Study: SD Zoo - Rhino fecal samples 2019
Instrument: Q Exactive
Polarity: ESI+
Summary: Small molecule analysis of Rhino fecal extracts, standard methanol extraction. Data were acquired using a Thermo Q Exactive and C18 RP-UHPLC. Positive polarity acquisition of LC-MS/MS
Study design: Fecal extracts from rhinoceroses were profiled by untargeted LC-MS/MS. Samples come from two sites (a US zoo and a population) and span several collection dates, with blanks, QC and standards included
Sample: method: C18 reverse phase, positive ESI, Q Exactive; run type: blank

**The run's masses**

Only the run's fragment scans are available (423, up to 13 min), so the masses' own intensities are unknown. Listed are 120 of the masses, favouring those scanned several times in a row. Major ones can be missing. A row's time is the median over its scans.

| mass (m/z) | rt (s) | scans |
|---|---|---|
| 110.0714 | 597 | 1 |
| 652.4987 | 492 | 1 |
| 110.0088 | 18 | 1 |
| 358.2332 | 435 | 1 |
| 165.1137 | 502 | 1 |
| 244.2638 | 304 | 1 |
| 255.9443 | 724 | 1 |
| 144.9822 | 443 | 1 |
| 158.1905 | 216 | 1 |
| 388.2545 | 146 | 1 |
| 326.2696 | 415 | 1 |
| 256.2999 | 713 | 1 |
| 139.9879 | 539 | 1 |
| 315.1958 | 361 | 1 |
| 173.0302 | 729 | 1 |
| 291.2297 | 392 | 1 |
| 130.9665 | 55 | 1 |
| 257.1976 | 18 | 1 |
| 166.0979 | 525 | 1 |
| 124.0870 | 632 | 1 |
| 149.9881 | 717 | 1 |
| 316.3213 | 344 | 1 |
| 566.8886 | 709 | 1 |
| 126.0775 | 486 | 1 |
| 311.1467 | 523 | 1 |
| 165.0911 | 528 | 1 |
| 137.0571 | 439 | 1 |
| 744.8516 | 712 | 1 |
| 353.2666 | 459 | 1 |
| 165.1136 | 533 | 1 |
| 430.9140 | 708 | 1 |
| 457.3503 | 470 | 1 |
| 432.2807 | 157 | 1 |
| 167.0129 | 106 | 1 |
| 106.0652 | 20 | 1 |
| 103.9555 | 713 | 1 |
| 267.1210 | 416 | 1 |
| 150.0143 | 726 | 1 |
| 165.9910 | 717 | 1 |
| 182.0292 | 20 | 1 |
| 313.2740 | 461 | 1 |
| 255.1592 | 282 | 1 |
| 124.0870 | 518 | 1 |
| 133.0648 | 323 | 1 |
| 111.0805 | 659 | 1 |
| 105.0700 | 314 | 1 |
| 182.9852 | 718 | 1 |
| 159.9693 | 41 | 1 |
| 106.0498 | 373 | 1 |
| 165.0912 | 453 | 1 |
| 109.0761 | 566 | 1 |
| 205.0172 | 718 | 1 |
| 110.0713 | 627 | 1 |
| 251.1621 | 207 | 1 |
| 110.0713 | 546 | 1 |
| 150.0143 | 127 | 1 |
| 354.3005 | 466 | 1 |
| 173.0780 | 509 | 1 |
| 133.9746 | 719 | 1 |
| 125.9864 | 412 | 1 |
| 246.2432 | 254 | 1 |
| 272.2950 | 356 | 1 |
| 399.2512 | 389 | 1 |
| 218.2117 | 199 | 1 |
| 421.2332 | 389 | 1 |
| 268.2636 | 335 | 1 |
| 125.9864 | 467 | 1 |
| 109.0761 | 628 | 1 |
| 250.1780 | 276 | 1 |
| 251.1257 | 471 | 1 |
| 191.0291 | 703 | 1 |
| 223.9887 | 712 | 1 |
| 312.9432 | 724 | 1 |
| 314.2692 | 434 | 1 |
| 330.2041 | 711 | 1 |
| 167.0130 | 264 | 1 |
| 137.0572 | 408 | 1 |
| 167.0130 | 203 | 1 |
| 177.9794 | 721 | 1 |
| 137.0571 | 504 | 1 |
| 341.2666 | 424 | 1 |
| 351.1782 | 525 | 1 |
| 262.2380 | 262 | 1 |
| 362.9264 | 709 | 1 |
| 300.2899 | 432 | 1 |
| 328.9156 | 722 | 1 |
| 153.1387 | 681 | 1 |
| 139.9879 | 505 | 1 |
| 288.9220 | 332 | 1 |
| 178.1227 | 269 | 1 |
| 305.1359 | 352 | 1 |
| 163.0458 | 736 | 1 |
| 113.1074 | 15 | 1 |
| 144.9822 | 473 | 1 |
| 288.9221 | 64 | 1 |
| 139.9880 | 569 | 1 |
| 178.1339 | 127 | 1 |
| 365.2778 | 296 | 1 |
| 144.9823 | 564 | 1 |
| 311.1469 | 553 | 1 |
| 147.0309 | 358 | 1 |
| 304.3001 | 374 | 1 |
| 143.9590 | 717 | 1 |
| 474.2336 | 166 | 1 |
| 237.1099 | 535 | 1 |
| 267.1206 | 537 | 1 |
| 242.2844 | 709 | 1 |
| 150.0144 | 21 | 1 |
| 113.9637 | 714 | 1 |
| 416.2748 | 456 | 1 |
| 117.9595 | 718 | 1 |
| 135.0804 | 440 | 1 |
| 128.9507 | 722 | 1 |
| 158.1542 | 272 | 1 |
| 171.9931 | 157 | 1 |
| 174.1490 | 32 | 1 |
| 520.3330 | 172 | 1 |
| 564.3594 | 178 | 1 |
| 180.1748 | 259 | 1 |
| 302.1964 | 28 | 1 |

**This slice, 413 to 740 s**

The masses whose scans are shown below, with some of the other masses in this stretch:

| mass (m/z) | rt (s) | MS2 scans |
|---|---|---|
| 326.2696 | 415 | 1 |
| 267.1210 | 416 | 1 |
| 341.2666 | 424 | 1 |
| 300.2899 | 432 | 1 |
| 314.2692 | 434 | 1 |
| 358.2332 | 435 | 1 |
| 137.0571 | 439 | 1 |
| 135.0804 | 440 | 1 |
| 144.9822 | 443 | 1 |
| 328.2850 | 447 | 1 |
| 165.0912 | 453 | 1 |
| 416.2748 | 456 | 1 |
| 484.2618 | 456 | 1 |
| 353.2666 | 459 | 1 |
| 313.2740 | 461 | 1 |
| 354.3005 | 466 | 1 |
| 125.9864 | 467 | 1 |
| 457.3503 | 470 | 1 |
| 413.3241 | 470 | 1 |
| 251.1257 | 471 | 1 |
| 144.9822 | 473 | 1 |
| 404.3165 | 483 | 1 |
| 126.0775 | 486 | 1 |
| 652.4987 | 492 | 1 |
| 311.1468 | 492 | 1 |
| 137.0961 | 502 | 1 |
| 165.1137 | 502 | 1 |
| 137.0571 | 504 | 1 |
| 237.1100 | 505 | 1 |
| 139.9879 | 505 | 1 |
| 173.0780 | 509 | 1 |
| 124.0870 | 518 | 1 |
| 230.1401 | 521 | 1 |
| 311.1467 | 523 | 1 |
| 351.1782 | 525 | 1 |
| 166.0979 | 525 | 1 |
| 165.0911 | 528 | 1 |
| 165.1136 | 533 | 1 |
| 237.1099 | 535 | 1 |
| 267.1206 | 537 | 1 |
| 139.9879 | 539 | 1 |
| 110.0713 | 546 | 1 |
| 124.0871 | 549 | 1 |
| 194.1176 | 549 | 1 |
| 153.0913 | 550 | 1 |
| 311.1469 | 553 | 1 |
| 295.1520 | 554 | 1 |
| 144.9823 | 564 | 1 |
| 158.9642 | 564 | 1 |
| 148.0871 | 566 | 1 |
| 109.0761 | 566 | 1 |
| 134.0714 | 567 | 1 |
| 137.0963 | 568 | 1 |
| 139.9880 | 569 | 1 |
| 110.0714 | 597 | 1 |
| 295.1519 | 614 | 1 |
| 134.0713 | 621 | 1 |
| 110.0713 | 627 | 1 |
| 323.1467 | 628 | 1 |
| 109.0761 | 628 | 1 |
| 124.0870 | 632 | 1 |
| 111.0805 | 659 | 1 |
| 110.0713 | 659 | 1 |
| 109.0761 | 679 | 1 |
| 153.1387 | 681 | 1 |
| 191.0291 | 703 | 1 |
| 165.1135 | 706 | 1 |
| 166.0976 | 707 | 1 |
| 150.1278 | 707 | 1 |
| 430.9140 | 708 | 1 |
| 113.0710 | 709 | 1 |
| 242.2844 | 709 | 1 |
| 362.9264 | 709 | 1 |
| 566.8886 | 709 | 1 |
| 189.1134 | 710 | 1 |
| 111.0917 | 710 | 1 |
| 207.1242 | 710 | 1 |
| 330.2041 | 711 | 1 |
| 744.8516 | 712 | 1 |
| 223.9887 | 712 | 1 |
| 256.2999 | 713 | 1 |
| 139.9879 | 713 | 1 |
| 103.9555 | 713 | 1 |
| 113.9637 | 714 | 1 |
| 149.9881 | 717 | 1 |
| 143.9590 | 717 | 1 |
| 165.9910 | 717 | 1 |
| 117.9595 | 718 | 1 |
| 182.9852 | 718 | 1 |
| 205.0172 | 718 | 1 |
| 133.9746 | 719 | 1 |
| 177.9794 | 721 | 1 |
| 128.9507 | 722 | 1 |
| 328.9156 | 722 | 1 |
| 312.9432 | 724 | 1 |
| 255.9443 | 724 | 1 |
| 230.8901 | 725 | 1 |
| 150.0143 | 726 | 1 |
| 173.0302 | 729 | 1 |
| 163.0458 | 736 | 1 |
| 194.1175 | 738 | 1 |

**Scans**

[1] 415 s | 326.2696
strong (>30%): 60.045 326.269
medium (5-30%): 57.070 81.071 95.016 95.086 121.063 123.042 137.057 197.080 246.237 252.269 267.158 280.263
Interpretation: Composition C19H36NO3+; not identified further.
Peak assignments: 57.070 C4H9+ | 60.045 C2H6NO+ | 81.071 C6H9+ | 95.086 C7H11+ | 252.269 C17H34N+ (C2H2O3 lost) | 280.263 C18H34NO+ (CH2O2 lost) | 326.269 C19H36NO3+ (precursor)

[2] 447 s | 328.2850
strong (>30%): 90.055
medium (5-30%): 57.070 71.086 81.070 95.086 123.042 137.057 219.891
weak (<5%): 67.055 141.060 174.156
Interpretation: Tentatively Ala-C16:0, CCCCCCCCCCCCCCCC(=O)NC(C)C(=O)O or a related isomer (C19H37NO3, [M+H]+). Likely class: Carboxylic acids and derivatives.
Peak assignments: 57.070 C4H9+ | 67.055 C5H7+ | 71.086 C5H11+ | 81.070 C6H9+ | 90.055 C3H8NO2+ | 95.086 C7H11+

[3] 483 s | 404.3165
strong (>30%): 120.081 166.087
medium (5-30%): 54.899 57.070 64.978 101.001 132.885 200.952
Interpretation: [M+H]+ of C25H41NO3; probably Phe-C16:0, CCCCCCCCCCCCCCCC(=O)NC(Cc1ccccc1)C(=O)O or a near isomer. Likely class: Carboxylic acids and derivatives.
Peak assignments: 57.070 C4H9+ | 120.081 C8H10N+ | 166.087 C9H12NO2+

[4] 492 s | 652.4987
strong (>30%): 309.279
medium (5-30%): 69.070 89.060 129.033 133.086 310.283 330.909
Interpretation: Tentatively CCCCCCCCC=CCCCCCCCC(=O)OCCOCCOCCOCCOCCOCCOCCOCCO or a related isomer (C34H66O10, [M+NH4]+). Likely class: Fatty Acyls.
Peak assignments: 69.070 C5H9+ | 129.033 C9H5O+ | 309.279 C20H37O2+

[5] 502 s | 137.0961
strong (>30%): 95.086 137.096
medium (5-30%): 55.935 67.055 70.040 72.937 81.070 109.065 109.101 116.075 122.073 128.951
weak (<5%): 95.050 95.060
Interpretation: Composition C9H13O+; not identified further.
Peak assignments: 67.055 C5H7+ (C4H6O lost) | 81.070 C6H9+ (C3H4O lost) | 95.050 C6H7O+ (C3H6 lost) | 95.086 C7H11+ (C2H2O lost) | 109.065 C7H9O+ (C2H4 lost) | 109.101 C8H13+ (CO lost) | 122.073 C8H10O+• | 137.096 C9H13O+ (precursor)

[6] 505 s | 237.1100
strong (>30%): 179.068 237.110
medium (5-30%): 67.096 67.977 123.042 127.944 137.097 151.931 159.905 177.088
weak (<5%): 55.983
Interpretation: Composition C11H18NaO4+; not identified further.
Peak assignments: 123.042 C5H8NaO2+ | 137.097 C9H13O+ | 177.088 C9H14NaO2+ (C2H4O2 lost) | 179.068 C8H12NaO3+ (C3H6O lost) | 237.110 C11H18NaO4+ (precursor)

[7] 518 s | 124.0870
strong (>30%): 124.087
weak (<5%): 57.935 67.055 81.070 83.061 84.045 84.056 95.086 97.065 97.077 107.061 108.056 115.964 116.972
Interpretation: Composition C6H10N3+; not identified further. Likely class: Diazines. May be an in-source fragment.
Peak assignments: 67.055 C5H7+ (CH3N3 lost) | 83.061 C4H7N2+ (C2H3N lost) | 84.056 C3H6N3+ (C3H4 lost) | 97.077 C5H9N2+ (HCN lost) | 107.061 C6H7N2+ (NH3 lost) | 108.056 C5H6N3+ (CH4 lost) | 124.087 C6H10N3+ (precursor)

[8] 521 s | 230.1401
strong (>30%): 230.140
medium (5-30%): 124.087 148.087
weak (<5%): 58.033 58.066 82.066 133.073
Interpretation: Composition C12H16N5+; not identified further.
Peak assignments: 58.066 C3H8N+ | 82.066 C5H8N+ | 124.087 C6H10N3+ | 148.087 C8H10N3+ (C4H6N2 lost) | 230.140 C12H16N5+ (precursor)

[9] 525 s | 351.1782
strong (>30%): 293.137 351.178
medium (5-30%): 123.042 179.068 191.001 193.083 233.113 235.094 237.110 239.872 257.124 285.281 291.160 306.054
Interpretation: Ion C17H28NaO6+, likely [M+Na]+ of C17H28O6; structure open.
Possible structures for C17H28O6 [M+Na]+ (probability): CC(=O)OC1C2OC(C)(C)OC2CCC12OC(C)(C)OC2(C)C (0.12) | CC(C)C=CC1(O)C(C2COC(C)(C)O2)OC2OC(C)(C)OC21 (0.05) | not listed (0.83)
Peak assignments: 123.042 C5H8NaO2+ | 179.068 C8H12NaO3+ | 193.083 C9H14NaO3+ | 235.094 C11H16NaO4+ | 237.110 C11H18NaO4+ | 291.160 C17H23O4+ | 293.137 C14H22NaO5+ (C3H6O lost) | 351.178 C17H28NaO6+ (precursor)

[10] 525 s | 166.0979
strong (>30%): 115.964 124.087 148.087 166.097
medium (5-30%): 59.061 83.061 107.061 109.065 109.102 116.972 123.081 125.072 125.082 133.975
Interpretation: Ion C8H12N3O+, likely [M+H]+ of C8H11N3O; structure open.
Peak assignments: 59.061 C2H7N2+ | 83.061 C4H7N2+ (C4H5NO lost) | 107.061 C6H7N2+ (C2H5NO lost) | 109.065 C7H9O+ (CH3N3 lost) | 124.087 C6H10N3+ (C2H2O lost) | 125.072 C6H9N2O+ (C2H3N lost) | 148.087 C8H10N3+ (H2O lost) | 166.097 C8H12N3O+ (precursor)

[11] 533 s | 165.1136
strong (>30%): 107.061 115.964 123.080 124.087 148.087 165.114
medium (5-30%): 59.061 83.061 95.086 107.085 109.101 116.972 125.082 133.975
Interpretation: Composition C8H13N4+; not identified further.
Peak assignments: 59.061 C2H7N2+ | 83.061 C4H7N2+ (C4H6N2 lost) | 107.061 C6H7N2+ (C2H6N2 lost) | 124.087 C6H10N3+ (C2H3N lost) | 125.082 C5H9N4+ (C3H4 lost) | 148.087 C8H10N3+ (NH3 lost) | 165.114 C8H13N4+ (precursor)

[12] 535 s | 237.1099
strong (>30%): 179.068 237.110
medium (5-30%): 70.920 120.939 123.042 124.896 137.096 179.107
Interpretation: Composition C11H18NaO4+; not identified further.
Peak assignments: 123.042 C5H8NaO2+ | 137.096 C9H13O+ | 179.068 C8H12NaO3+ (C3H6O lost) | 179.107 C11H15O2+ | 237.110 C11H18NaO4+ (precursor)

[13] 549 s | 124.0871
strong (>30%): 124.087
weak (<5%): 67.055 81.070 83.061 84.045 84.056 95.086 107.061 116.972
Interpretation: Composition C6H10N3+; not identified further. Likely class: Diazines.
Peak assignments: 67.055 C5H7+ (CH3N3 lost) | 83.061 C4H7N2+ (C2H3N lost) | 84.056 C3H6N3+ (C3H4 lost) | 107.061 C6H7N2+ (NH3 lost) | 124.087 C6H10N3+ (precursor)

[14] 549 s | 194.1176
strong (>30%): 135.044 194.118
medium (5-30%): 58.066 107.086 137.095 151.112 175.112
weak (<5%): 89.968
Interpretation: Ion C11H16NO2+, likely [M+H]+ of C11H15NO2; structure open.
Peak assignments: 58.066 C3H8N+ | 107.086 C8H11+ (C3H5NO2 lost) | 135.044 C8H7O2+ (C3H9N lost) | 137.095 C9H13O+ (C2H3NO lost) | 151.112 C10H15O+ (HNCO lost) | 194.118 C11H16NO2+ (precursor)

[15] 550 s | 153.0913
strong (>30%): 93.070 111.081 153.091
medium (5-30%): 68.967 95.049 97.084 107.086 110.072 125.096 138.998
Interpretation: Composition C9H13O2+; not identified further.
Peak assignments: 93.070 C7H9+ (C2H4O2 lost) | 95.049 C6H7O+ (C3H6O lost) | 107.086 C8H11+ (CH2O2 lost) | 111.081 C7H11O+ (C2H2O lost) | 125.096 C8H13O+ (CO lost) | 153.091 C9H13O2+ (precursor)

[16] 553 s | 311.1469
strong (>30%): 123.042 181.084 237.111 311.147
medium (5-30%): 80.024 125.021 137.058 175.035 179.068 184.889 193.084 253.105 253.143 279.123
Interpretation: Ion C14H24NaO6+, likely [M+Na]+ of C14H24O6; structure open.
Peak assignments: 123.042 C5H8NaO2+ | 125.021 C4H6NaO3+ | 137.058 C6H10NaO2+ | 179.068 C8H12NaO3+ | 181.084 C8H14NaO3+ | 193.084 C9H14NaO3+ | 237.111 C11H18NaO4+ (C3H6O2 lost) | 253.105 C11H18NaO5+ (C3H6O lost) | 311.147 C14H24NaO6+ (precursor)

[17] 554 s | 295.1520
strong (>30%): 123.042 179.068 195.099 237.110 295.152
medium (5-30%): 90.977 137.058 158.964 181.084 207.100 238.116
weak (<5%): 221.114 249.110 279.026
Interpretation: Ion C14H24NaO5+, likely [M+Na]+ of C14H24O5; structure open.
Possible structures for C14H24O5 [M+Na]+ (probability): CC(CC1COC(C)(C)O1)C1OC(C)(C)OC1C=O (0.10) | CC=CC1OC(C)(C)OC1C(O)C1COC(C)(C)O1 (0.05) | not listed (0.85)
Peak assignments: 123.042 C5H8NaO2+ | 137.058 C6H10NaO2+ | 179.068 C8H12NaO3+ | 181.084 C8H14NaO3+ | 195.099 C9H16NaO3+ | 207.100 C10H16NaO3+ (C4H8O2 lost) | 221.114 C11H18NaO3+ (C3H6O2 lost) | 237.110 C11H18NaO4+ (C3H6O lost) | 249.110 C12H18NaO4+ (C2H6O lost) | 295.152 C14H24NaO5+ (precursor)

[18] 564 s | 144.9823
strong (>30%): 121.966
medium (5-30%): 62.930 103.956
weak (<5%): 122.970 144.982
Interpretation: Reads as inorganic or metal-containing ion.

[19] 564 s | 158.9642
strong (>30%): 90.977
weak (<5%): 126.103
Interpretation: Reads as salt cluster ion. This scan alone may not settle the call.

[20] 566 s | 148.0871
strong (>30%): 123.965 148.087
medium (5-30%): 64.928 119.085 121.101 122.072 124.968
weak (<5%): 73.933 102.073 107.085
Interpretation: Composition C8H10N3+; not identified further. This scan alone may not settle the call.

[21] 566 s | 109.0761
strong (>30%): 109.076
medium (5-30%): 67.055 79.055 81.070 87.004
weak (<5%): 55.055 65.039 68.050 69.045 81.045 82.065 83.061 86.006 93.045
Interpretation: Ion C6H9N2+, likely [M+H]+ of C6H8N2; structure open.

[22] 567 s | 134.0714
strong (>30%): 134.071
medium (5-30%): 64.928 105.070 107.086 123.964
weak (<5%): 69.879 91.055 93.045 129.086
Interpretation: Composition C7H8N3+; not identified further. This scan alone may not settle the call.

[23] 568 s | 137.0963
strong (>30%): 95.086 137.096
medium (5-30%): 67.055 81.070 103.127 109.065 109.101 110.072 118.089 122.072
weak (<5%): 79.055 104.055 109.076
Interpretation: Composition C9H13O+; not identified further.
Possible structures for C9H12O [M+H]+ (probability): 4-Ethyl-2-methylphenol, CCc1ccc(O)c(C)c1 (0.05) | 2-Ethyl-6-methylphenol, CCc1cccc(C)c1O (0.04) | Cc1ccc(C(C)O)cc1 (0.04) | 2-Ethyl-4-methylphenol, CCc1cc(C)ccc1O (0.03) | not listed (0.84)
Peak assignments: 67.055 C5H7+ (C4H6O lost) | 79.055 C6H7+ (C3H6O lost) | 81.070 C6H9+ (C3H4O lost) | 95.086 C7H11+ (C2H2O lost) | 109.065 C7H9O+ (C2H4 lost) | 109.101 C8H13+ (CO lost) | 122.072 C8H10O+• | 137.096 C9H13O+ (precursor)

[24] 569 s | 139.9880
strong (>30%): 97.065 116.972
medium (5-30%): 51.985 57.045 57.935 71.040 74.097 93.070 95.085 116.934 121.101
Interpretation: Reads as inorganic or metal-containing ion.

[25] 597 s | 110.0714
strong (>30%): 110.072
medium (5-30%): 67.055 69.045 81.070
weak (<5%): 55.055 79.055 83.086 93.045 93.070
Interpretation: Composition C5H8N3+; not identified further.

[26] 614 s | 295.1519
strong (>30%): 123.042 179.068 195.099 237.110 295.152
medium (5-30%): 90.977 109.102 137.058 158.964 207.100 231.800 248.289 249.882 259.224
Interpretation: Ion C14H24NaO5+, likely [M+Na]+ of C14H24O5; structure open.
Possible structures for C14H24O5 [M+Na]+ (probability): CC(CC1COC(C)(C)O1)C1OC(C)(C)OC1C=O (0.10) | CC=CC1OC(C)(C)OC1C(O)C1COC(C)(C)O1 (0.05) | not listed (0.85)
Peak assignments: 109.102 C8H13+ | 123.042 C5H8NaO2+ | 137.058 C6H10NaO2+ | 179.068 C8H12NaO3+ | 195.099 C9H16NaO3+ | 207.100 C10H16NaO3+ (C4H8O2 lost) | 237.110 C11H18NaO4+ (C3H6O lost) | 295.152 C14H24NaO5+ (precursor)

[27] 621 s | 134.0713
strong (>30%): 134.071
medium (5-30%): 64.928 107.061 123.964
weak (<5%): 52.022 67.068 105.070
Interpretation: Composition C7H8N3+; not identified further. This scan alone may not settle the call.

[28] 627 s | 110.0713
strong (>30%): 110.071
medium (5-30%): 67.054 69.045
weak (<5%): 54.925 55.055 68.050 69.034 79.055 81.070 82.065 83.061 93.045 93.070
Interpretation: Composition C5H8N3+; not identified further.

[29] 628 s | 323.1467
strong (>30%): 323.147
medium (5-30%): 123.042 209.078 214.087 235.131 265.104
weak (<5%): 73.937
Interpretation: Composition C15H24NaO6+; not identified further. This scan alone may not settle the call.

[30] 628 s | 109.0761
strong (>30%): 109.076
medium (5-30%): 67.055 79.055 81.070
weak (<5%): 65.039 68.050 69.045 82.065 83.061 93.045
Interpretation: Ion C6H9N2+, likely [M+H]+ of C6H8N2; structure open.
Possible structures for C6H8N2 [M+H]+ (probability): 2,6-dimethylpyrazine, Cc1cncc(C)n1 (0.14) | 2,5-dimethylpyrazine, Cc1cnc(C)cn1 (0.05) | not listed (0.81)
Peak assignments: 65.039 C5H5+ (CH4N2 lost) | 67.055 C5H7+ (CH2N2 lost) | 68.050 C4H6N+ (C2H3N lost) | 69.045 C3H5N2+ (C3H4 lost) | 82.065 C5H8N+ (HCN lost) | 83.061 C4H7N2+ (C2H2 lost) | 93.045 C5H5N2+ (CH4 lost) | 109.076 C6H9N2+ (precursor)

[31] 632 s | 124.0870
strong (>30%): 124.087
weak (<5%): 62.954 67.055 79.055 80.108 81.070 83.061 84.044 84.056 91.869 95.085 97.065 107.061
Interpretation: Composition C6H10N3+; not identified further.

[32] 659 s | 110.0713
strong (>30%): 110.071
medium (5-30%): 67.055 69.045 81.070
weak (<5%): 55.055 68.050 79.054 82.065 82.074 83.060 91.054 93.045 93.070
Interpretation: Composition C5H8N3+; not identified further.

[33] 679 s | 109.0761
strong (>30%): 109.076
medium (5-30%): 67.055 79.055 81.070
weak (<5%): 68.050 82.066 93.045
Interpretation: Ion C6H9N2+, likely [M+H]+ of C6H8N2; structure open.
Possible structures for C6H8N2 [M+H]+ (probability): 2,6-dimethylpyrazine, Cc1cncc(C)n1 (0.14) | 2,5-dimethylpyrazine, Cc1cnc(C)cn1 (0.05) | not listed (0.81)
Peak assignments: 67.055 C5H7+ (CH2N2 lost) | 68.050 C4H6N+ (C2H3N lost) | 82.066 C5H8N+ (HCN lost) | 93.045 C5H5N2+ (CH4 lost) | 109.076 C6H9N2+ (precursor)

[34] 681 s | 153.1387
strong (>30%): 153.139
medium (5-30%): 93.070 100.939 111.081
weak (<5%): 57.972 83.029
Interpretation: Best ion formula, uncertain: C9H17N2+.

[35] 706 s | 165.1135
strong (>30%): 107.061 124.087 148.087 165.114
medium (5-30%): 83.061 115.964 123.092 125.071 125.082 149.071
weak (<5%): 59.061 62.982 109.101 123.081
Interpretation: Composition C8H13N4+; not identified further.
Peak assignments: 59.061 C2H7N2+ | 83.061 C4H7N2+ (C4H6N2 lost) | 107.061 C6H7N2+ (C2H6N2 lost) | 123.092 C7H11N2+ (CH2N2 lost) | 124.087 C6H10N3+ (C2H3N lost) | 125.082 C5H9N4+ (C3H4 lost) | 148.087 C8H10N3+ (NH3 lost) | 165.114 C8H13N4+ (precursor)

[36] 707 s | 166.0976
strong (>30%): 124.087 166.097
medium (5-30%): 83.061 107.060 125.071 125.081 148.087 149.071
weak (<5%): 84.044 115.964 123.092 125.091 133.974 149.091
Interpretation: Composition C8H12N3O+; not identified further.
Peak assignments: 83.061 C4H7N2+ (C4H5NO lost) | 107.060 C6H7N2+ (C2H5NO lost) | 123.092 C7H11N2+ (HNCO lost) | 124.087 C6H10N3+ (C2H2O lost) | 125.071 C6H9N2O+ (C2H3N lost) | 148.087 C8H10N3+ (H2O lost) | 149.071 C8H9N2O+ (NH3 lost) | 166.097 C8H12N3O+ (precursor)

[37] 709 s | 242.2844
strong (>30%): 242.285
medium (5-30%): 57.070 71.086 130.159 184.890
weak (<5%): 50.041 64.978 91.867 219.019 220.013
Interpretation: Composition C16H36N+; not identified further. Likely class: Organonitrogen compounds.
Peak assignments: 57.070 C4H9+ | 71.086 C5H11+ | 130.159 C8H20N+ | 242.285 C16H36N+ (precursor)

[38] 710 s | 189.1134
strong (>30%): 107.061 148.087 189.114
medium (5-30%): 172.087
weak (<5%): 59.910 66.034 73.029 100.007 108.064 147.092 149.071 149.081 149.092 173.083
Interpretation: Composition C10H13N4+; not identified further. May be an in-source fragment.
Peak assignments: 66.034 C4H4N+ | 107.061 C6H7N2+ (C4H6N2 lost) | 148.087 C8H10N3+ (C2H3N lost) | 172.087 C10H10N3+ (NH3 lost) | 189.114 C10H13N4+ (precursor)

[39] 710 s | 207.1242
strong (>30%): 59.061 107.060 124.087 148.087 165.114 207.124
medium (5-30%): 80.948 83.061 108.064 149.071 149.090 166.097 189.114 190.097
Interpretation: Composition C10H15N4O+; not identified further.
Peak assignments: 59.061 C2H7N2+ | 83.061 C4H7N2+ | 107.060 C6H7N2+ | 124.087 C6H10N3+ (C4H5NO lost) | 148.087 C8H10N3+ (C2H5NO lost) | 149.071 C8H9N2O+ (C2H6N2 lost) | 165.114 C8H13N4+ (C2H2O lost) | 166.097 C8H12N3O+ (C2H3N lost) | 189.114 C10H13N4+ (H2O lost) | 190.097 C10H12N3O+ (NH3 lost) | 207.124 C10H15N4O+ (precursor)

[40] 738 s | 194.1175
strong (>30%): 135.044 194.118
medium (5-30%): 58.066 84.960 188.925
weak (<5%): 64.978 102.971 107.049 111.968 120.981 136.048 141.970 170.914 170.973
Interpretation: Composition C11H16NO2+; not identified further.
Possible structures for C11H16NO2 [M]+ (probability): (4-carboxyphenyl)methyl-trimethylazanium, C[N+](C)(C)Cc1ccc(C(=O)O)cc1 (0.32) | (3-carboxyphenyl)methyl-trimethylazanium, C[N+](C)(C)Cc1cccc(C(=O)O)c1 (0.05) | not listed (0.63)
Peak assignments: 58.066 C3H8N+ | 135.044 C8H7O2+ (C3H9N lost) | 194.118 C11H16NO2+ (precursor)

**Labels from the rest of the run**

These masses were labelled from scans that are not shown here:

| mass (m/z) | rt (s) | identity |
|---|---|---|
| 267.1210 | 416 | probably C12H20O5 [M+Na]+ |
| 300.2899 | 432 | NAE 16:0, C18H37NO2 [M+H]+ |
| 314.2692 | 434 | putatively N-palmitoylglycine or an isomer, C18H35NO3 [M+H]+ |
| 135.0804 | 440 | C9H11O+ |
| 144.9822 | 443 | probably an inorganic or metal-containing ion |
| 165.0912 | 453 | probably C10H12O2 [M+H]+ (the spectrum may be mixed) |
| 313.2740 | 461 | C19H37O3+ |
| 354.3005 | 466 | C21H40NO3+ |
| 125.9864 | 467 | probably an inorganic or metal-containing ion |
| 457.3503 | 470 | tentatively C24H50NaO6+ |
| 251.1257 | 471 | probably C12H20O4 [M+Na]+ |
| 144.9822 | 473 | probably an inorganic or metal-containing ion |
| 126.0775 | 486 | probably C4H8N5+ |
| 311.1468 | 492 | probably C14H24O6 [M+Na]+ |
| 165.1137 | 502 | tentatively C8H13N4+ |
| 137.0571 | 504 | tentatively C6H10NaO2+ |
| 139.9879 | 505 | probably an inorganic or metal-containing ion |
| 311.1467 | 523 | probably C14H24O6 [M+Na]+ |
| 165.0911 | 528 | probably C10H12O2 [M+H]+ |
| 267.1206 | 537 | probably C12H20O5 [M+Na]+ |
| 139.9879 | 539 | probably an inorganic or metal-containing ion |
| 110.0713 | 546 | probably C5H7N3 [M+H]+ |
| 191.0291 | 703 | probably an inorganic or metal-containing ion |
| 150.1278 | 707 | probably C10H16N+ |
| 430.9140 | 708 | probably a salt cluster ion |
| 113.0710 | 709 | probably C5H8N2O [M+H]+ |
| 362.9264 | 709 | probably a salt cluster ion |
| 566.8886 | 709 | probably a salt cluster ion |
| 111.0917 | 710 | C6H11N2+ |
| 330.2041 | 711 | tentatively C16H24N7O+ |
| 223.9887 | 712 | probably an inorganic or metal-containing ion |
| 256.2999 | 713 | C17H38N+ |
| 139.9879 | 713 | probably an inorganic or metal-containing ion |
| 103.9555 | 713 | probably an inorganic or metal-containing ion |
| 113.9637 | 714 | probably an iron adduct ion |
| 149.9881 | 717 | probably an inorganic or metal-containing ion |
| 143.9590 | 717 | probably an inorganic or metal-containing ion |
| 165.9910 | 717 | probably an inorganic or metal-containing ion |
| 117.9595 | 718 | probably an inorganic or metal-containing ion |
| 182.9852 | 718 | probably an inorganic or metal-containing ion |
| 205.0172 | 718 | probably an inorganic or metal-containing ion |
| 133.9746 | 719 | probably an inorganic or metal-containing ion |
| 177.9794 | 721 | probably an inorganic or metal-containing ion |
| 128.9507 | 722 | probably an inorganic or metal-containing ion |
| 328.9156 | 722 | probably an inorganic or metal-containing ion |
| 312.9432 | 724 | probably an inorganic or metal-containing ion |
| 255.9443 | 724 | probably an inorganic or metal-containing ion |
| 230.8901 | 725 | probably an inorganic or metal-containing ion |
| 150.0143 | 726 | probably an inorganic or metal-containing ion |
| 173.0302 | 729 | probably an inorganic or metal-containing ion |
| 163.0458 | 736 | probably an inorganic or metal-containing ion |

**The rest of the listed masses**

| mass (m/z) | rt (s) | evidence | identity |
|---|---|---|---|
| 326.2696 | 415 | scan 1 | C19H36NO3+ |
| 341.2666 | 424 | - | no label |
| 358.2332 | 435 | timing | probably [M+2Na-H]+ of the molecule that gives 314.2692 (putatively N-palmitoylglycine or an isomer) |
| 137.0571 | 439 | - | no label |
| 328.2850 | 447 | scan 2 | tentatively Ala-C16:0 or an isomer, C19H37NO3 [M+H]+ |
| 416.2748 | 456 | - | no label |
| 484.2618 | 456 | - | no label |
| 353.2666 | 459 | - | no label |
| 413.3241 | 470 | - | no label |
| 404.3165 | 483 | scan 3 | likely Phe-C16:0 or an isomer, C25H41NO3 [M+H]+ |
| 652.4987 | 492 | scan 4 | tentatively CCCCCCCCC=CCCCCCCCC(=O)OCCOCCOCCOCCOCCOCCOCCOCCO or an isomer, C34H66O10 [M+NH4]+, usually a lab contaminant |
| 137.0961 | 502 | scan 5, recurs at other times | C9H13O+ (perhaps background, or a peak's tail) |
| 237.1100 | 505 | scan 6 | C11H18NaO4+ |
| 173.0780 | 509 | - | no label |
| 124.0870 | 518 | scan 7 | C6H10N3+ |
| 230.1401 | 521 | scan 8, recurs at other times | C12H16N5+ (perhaps background, or a peak's tail) |
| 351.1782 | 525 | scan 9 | probably C17H28O6 [M+Na]+ |
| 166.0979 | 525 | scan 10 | probably C8H11N3O [M+H]+ |
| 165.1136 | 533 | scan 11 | C8H13N4+ |
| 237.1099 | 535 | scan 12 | C11H18NaO4+ |
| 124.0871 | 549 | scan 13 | C6H10N3+ |
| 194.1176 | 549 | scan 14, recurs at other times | probably C11H15NO2 [M+H]+ (perhaps background, or a peak's tail) |
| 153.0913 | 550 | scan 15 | C9H13O2+ |
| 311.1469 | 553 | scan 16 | probably C14H24O6 [M+Na]+ |
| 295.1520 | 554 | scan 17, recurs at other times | probably C14H24O5 [M+Na]+ (perhaps background, or a peak's tail) |
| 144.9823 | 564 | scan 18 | probably an inorganic or metal-containing ion |
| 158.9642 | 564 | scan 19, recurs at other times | probably a salt cluster ion (perhaps background, or a peak's tail) |
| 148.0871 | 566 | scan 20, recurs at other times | probably C8H10N3+ (perhaps background, or a peak's tail) |
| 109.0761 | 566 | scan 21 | probably C6H8N2 [M+H]+ |
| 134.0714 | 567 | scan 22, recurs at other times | probably C7H8N3+ (perhaps background, or a peak's tail) |
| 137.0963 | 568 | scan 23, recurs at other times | C9H13O+ (perhaps background, or a peak's tail) |
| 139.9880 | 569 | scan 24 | probably an inorganic or metal-containing ion |
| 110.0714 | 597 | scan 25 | probably C5H8N3+ |
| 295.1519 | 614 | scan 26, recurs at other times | probably C14H24O5 [M+Na]+ (perhaps background, or a peak's tail) |
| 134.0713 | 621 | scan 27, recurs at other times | probably C7H8N3+ (perhaps background, or a peak's tail) |
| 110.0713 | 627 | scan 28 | probably C5H8N3+ |
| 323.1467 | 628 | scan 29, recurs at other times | probably C15H24NaO6+ (perhaps background, or a peak's tail) |
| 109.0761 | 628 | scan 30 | probably C6H8N2 [M+H]+ |
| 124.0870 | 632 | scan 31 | probably C6H10N3+ |
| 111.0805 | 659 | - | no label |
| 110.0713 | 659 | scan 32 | probably C5H8N3+ |
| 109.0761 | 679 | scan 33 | probably C6H8N2 [M+H]+ |
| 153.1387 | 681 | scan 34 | tentatively C9H17N2+ |
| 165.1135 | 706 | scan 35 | C8H13N4+ |
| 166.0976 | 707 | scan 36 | C8H12N3O+ |
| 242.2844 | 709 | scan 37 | C16H36N+ |
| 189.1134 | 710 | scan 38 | C10H13N4+ |
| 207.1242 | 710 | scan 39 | C10H15N4O+ |
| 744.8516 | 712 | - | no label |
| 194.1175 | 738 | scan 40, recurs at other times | C11H16NO2+ (perhaps background, or a peak's tail) |

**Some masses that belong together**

- At 434 s, 2 masses probably come from one molecule, putatively N-palmitoylglycine or an isomer (C18H35NO3): 314.2692 [M+H]+ and 358.2332 [M+2Na-H]+.